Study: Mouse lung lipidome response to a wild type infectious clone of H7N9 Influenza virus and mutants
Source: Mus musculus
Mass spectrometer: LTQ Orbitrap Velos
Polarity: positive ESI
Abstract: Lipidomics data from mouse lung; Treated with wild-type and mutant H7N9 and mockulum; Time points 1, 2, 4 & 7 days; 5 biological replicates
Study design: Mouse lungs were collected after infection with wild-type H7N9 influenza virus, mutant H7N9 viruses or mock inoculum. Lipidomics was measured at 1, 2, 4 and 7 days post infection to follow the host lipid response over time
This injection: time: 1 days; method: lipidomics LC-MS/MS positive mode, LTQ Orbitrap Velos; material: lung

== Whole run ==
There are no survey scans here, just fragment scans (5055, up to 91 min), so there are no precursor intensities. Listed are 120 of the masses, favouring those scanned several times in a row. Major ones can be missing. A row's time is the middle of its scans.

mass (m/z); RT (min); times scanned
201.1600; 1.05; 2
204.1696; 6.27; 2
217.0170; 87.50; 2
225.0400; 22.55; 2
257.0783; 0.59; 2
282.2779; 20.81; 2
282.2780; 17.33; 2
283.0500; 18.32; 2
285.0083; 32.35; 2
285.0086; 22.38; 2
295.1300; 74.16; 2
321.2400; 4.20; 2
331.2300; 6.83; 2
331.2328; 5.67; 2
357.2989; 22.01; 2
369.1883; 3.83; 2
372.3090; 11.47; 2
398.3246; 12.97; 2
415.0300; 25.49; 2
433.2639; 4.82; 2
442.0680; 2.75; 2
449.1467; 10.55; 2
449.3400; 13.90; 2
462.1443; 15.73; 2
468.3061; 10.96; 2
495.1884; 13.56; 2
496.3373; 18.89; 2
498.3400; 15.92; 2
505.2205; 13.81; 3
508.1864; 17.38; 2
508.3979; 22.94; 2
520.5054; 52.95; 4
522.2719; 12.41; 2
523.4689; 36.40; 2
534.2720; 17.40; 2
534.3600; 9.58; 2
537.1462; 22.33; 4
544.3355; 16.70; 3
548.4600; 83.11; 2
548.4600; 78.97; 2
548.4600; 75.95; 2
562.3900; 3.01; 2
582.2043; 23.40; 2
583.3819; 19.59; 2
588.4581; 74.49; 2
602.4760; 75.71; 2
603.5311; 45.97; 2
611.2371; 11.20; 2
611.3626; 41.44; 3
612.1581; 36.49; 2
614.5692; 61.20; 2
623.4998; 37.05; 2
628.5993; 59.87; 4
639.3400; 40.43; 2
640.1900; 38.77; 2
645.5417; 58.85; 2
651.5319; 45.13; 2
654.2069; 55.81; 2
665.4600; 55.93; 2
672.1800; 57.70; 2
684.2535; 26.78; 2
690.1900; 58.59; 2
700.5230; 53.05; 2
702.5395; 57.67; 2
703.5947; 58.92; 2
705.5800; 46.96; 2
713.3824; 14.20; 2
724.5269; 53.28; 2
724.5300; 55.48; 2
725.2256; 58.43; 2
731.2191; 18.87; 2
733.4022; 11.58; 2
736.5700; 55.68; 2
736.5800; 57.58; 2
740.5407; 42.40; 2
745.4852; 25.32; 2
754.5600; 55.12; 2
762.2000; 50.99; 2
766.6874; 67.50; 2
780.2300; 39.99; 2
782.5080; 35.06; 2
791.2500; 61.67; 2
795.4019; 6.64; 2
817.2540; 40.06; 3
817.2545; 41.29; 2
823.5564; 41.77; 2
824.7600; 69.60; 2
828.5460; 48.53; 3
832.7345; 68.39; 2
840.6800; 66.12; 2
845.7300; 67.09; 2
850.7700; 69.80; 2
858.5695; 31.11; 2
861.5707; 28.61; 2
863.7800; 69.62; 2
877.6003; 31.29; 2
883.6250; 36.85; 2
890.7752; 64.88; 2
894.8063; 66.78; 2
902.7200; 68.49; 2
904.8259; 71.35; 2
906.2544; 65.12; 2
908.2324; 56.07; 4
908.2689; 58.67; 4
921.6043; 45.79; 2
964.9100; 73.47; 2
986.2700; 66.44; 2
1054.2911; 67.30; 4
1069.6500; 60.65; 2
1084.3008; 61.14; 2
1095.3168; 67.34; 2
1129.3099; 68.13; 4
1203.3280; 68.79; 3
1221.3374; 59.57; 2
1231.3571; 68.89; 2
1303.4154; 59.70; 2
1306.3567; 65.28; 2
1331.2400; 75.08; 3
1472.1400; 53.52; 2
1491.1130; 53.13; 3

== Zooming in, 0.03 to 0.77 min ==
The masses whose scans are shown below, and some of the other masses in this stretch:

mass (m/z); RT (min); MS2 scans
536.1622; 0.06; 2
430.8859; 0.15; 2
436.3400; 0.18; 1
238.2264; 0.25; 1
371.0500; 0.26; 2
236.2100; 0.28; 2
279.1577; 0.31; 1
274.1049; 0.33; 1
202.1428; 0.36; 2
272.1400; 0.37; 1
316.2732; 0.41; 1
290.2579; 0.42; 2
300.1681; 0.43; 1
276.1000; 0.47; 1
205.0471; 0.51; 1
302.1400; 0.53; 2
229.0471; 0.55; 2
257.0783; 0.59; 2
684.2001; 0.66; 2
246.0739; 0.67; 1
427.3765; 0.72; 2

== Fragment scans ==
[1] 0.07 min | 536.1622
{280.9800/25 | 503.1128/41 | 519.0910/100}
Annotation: Likely siloxane background ion. A better scan would help confirm this. (p = 0.93)

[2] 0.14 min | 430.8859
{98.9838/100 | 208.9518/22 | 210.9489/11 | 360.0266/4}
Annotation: Likely inorganic or metal-containing ion. (p = 0.80)

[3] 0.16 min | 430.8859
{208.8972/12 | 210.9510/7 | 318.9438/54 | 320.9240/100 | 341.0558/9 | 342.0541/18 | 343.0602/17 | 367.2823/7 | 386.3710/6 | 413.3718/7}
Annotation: Likely inorganic or metal-containing ion. A better scan would help confirm this. (p = 0.78)

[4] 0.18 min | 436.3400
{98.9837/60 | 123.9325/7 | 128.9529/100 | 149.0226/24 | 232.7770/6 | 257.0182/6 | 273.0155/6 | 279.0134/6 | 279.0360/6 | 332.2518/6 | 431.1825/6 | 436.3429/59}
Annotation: Best ion formula, uncertain: C26H46NO4+. A better scan would help confirm this. Much of the strong signal is not assigned to this ion.

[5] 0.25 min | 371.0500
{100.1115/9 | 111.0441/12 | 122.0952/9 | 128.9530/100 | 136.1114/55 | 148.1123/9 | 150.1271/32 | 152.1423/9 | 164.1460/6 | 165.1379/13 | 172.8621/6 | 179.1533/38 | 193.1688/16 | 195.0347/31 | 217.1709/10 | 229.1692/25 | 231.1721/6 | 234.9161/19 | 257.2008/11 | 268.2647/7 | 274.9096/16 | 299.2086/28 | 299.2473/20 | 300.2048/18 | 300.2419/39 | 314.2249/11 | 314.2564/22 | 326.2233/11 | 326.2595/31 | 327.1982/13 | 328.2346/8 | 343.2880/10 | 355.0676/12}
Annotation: By mass alone: 165.1379 C10H17N2+, 152.1423 C10H18N+, 150.1271 C10H16N+, 148.1123 C10H14N+, 136.1114 C9H14N+, 122.0952 C8H12N+, 111.0441 C6H7O2+, 100.1115 C6H14N+.

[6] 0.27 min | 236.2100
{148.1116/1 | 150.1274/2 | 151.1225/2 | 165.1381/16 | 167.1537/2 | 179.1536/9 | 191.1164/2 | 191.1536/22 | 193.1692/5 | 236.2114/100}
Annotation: Composition C14H26N3+; not identified further. (p = 0.98).
Assigned peaks: 236.2114 precursor | 193.1692 C12H21N2+ (loss of C2H5N) | 191.1536 C12H19N2+ (loss of C2H7N) | 179.1536 C11H19N2+ (loss of C3H7N) | 167.1537 C10H19N2+ (loss of C4H7N) | 165.1381 C10H17N2+ (loss of C4H9N) | 151.1225 C9H15N2+ (loss of C5H11N) | 150.1274 C10H16N+ (loss of C4H10N2) | 148.1116 C10H14N+ (loss of C4H12N2)

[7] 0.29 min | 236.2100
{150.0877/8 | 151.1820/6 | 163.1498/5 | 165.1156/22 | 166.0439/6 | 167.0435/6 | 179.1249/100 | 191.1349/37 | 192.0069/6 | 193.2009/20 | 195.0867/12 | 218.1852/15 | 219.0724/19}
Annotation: Composition C14H26N3+; not identified further. A better scan would help confirm this. Much of the strong signal is not assigned to this ion.

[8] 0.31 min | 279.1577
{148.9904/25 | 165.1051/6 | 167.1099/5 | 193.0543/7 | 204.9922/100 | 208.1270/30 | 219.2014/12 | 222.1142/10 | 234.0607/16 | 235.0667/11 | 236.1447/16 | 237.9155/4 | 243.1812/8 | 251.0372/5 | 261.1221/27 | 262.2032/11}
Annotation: Composition C16H23O4+; not identified further. A better scan would help confirm this. Much of the strong signal is not assigned to this ion.

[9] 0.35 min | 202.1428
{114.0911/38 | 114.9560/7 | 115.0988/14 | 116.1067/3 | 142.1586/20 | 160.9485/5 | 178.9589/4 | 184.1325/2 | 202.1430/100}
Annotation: Composition C10H20NO3+; not identified further. (p = 0.94).
Assigned peaks: 202.1430 precursor | 184.1325 C10H18NO2+ (loss of H2O) | 116.1067 C6H14NO+ (loss of C4H6O2) | 114.0911 C6H12NO+ (loss of C4H8O2)

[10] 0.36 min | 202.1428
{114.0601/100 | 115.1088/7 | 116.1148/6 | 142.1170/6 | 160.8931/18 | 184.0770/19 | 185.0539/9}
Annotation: Best ion formula, uncertain: C10H20NO3+. Much of the strong signal is not assigned to this ion.

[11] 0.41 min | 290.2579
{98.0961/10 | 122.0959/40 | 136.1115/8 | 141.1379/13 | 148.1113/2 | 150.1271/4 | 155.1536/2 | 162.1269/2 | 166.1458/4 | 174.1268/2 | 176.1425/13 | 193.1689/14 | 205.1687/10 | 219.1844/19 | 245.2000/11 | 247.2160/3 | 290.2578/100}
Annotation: Mass differences fit C2H7N to 245.2000. By mass alone: 155.1536 C9H19N2+, 150.1271 C10H16N+, 148.1113 C10H14N+, 141.1379 C8H17N2+, 136.1115 C9H14N+, 122.0959 C8H12N+, 98.0961 C6H12N+. Candidate ion formulas, none certain: C18H32N3+, score 0.43.

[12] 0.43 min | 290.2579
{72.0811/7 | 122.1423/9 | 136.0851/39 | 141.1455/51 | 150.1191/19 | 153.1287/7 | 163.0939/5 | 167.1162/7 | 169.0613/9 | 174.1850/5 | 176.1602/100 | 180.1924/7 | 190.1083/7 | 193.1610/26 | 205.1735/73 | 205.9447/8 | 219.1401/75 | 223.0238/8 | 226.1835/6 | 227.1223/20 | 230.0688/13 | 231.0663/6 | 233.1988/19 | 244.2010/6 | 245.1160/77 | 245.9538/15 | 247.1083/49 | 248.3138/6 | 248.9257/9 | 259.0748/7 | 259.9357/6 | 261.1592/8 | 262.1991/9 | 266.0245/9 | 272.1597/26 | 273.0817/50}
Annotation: By mass alone: 72.0811 C4H10N+.

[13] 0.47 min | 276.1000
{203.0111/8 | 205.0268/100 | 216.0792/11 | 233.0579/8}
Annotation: Mass differences fit C2H4O2 to 216.0792. Candidate ion formulas, none certain: C18H14NO2+, score 0.76; C10H18N3O4S+, score 0.24. The first would be C18H13NO2 as [M+H]+. If C18H14NO2+: fragments: 233.0579 C16H9O2+, 216.0792 C16H10N+.

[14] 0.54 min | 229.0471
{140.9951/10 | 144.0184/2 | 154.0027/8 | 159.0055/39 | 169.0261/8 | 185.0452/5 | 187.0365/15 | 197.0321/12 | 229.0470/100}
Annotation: Reads as nickel adduct ion (NiC8H15N2O2+). (p = 0.63)

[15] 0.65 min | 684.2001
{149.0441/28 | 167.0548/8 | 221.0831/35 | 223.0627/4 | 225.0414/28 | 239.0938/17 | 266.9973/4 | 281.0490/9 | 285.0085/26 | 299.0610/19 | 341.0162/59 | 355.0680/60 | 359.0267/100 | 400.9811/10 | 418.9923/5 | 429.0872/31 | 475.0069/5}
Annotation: Likely siloxane background ion. (p = 0.95)

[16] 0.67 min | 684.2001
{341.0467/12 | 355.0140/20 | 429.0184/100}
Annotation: Likely siloxane background ion. A better scan would help confirm this. (p = 0.93)

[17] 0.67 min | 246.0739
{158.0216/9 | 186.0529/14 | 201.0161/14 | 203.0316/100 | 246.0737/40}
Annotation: Mass differences fit C2H7N to 201.0161, C2H4O2 to 186.0529.

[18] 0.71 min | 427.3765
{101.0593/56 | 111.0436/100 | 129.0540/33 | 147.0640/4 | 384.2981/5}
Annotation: C26H51O4+; most likely C26H50O4 as [M+H]+. No structure assigned. (p = 0.99). Class: Fatty Acyls.
Assigned peaks: 147.0640 C6H11O4+ | 129.0540 C6H9O3+ | 111.0436 C6H7O2+ | 101.0593 C5H9O2+
Chance of each structure for C26H50O4 [M+H]+: bis(8-methylnonyl) hexanedioate, CC(C)CCCCCCCOC(=O)CCCCC(=O)OCCCCCCCC(C)C 0.21 | didecyl hexanedioate, CCCCCCCCCCOC(=O)CCCCC(=O)OCCCCCCCCCC 0.08 | bis(5-methyl-2-propan-2-ylhexyl) hexanedioate, CC(C)CCC(COC(=O)CCCCC(=O)OCC(CCC(C)C)C(C)C)C(C)C 0.03 | not listed 0.68

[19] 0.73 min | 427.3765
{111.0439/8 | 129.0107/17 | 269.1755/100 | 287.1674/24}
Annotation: Composition C26H51O4+; not identified further. A better scan would help confirm this. Much of the strong signal is not assigned to this ion.

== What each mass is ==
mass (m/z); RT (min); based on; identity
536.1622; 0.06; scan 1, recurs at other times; probably a siloxane background ion (perhaps background, or a peak's tail)
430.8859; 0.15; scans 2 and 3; probably an inorganic or metal-containing ion
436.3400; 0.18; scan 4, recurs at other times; tentatively C26H46NO4+ (the spectrum may be mixed) (perhaps background, or a peak's tail)
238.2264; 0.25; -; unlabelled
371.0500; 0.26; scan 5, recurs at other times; unlabelled (perhaps background, or a peak's tail)
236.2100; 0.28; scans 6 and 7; C14H26N3+
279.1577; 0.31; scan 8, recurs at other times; probably C16H23O4+ (the spectrum may be mixed) (perhaps background, or a peak's tail)
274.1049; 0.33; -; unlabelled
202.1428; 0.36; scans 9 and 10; C10H20NO3+
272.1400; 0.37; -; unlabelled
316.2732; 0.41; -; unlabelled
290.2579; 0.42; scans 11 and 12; unlabelled
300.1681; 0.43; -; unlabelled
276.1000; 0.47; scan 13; unlabelled
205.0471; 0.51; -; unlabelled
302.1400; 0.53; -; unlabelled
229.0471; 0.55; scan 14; probably a nickel adduct ion
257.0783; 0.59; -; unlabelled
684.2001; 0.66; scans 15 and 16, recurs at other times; probably a siloxane background ion (perhaps background, or a peak's tail)
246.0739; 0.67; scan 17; unlabelled
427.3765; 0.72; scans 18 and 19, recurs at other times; probably C26H50O4 [M+H]+ (perhaps background, or a peak's tail)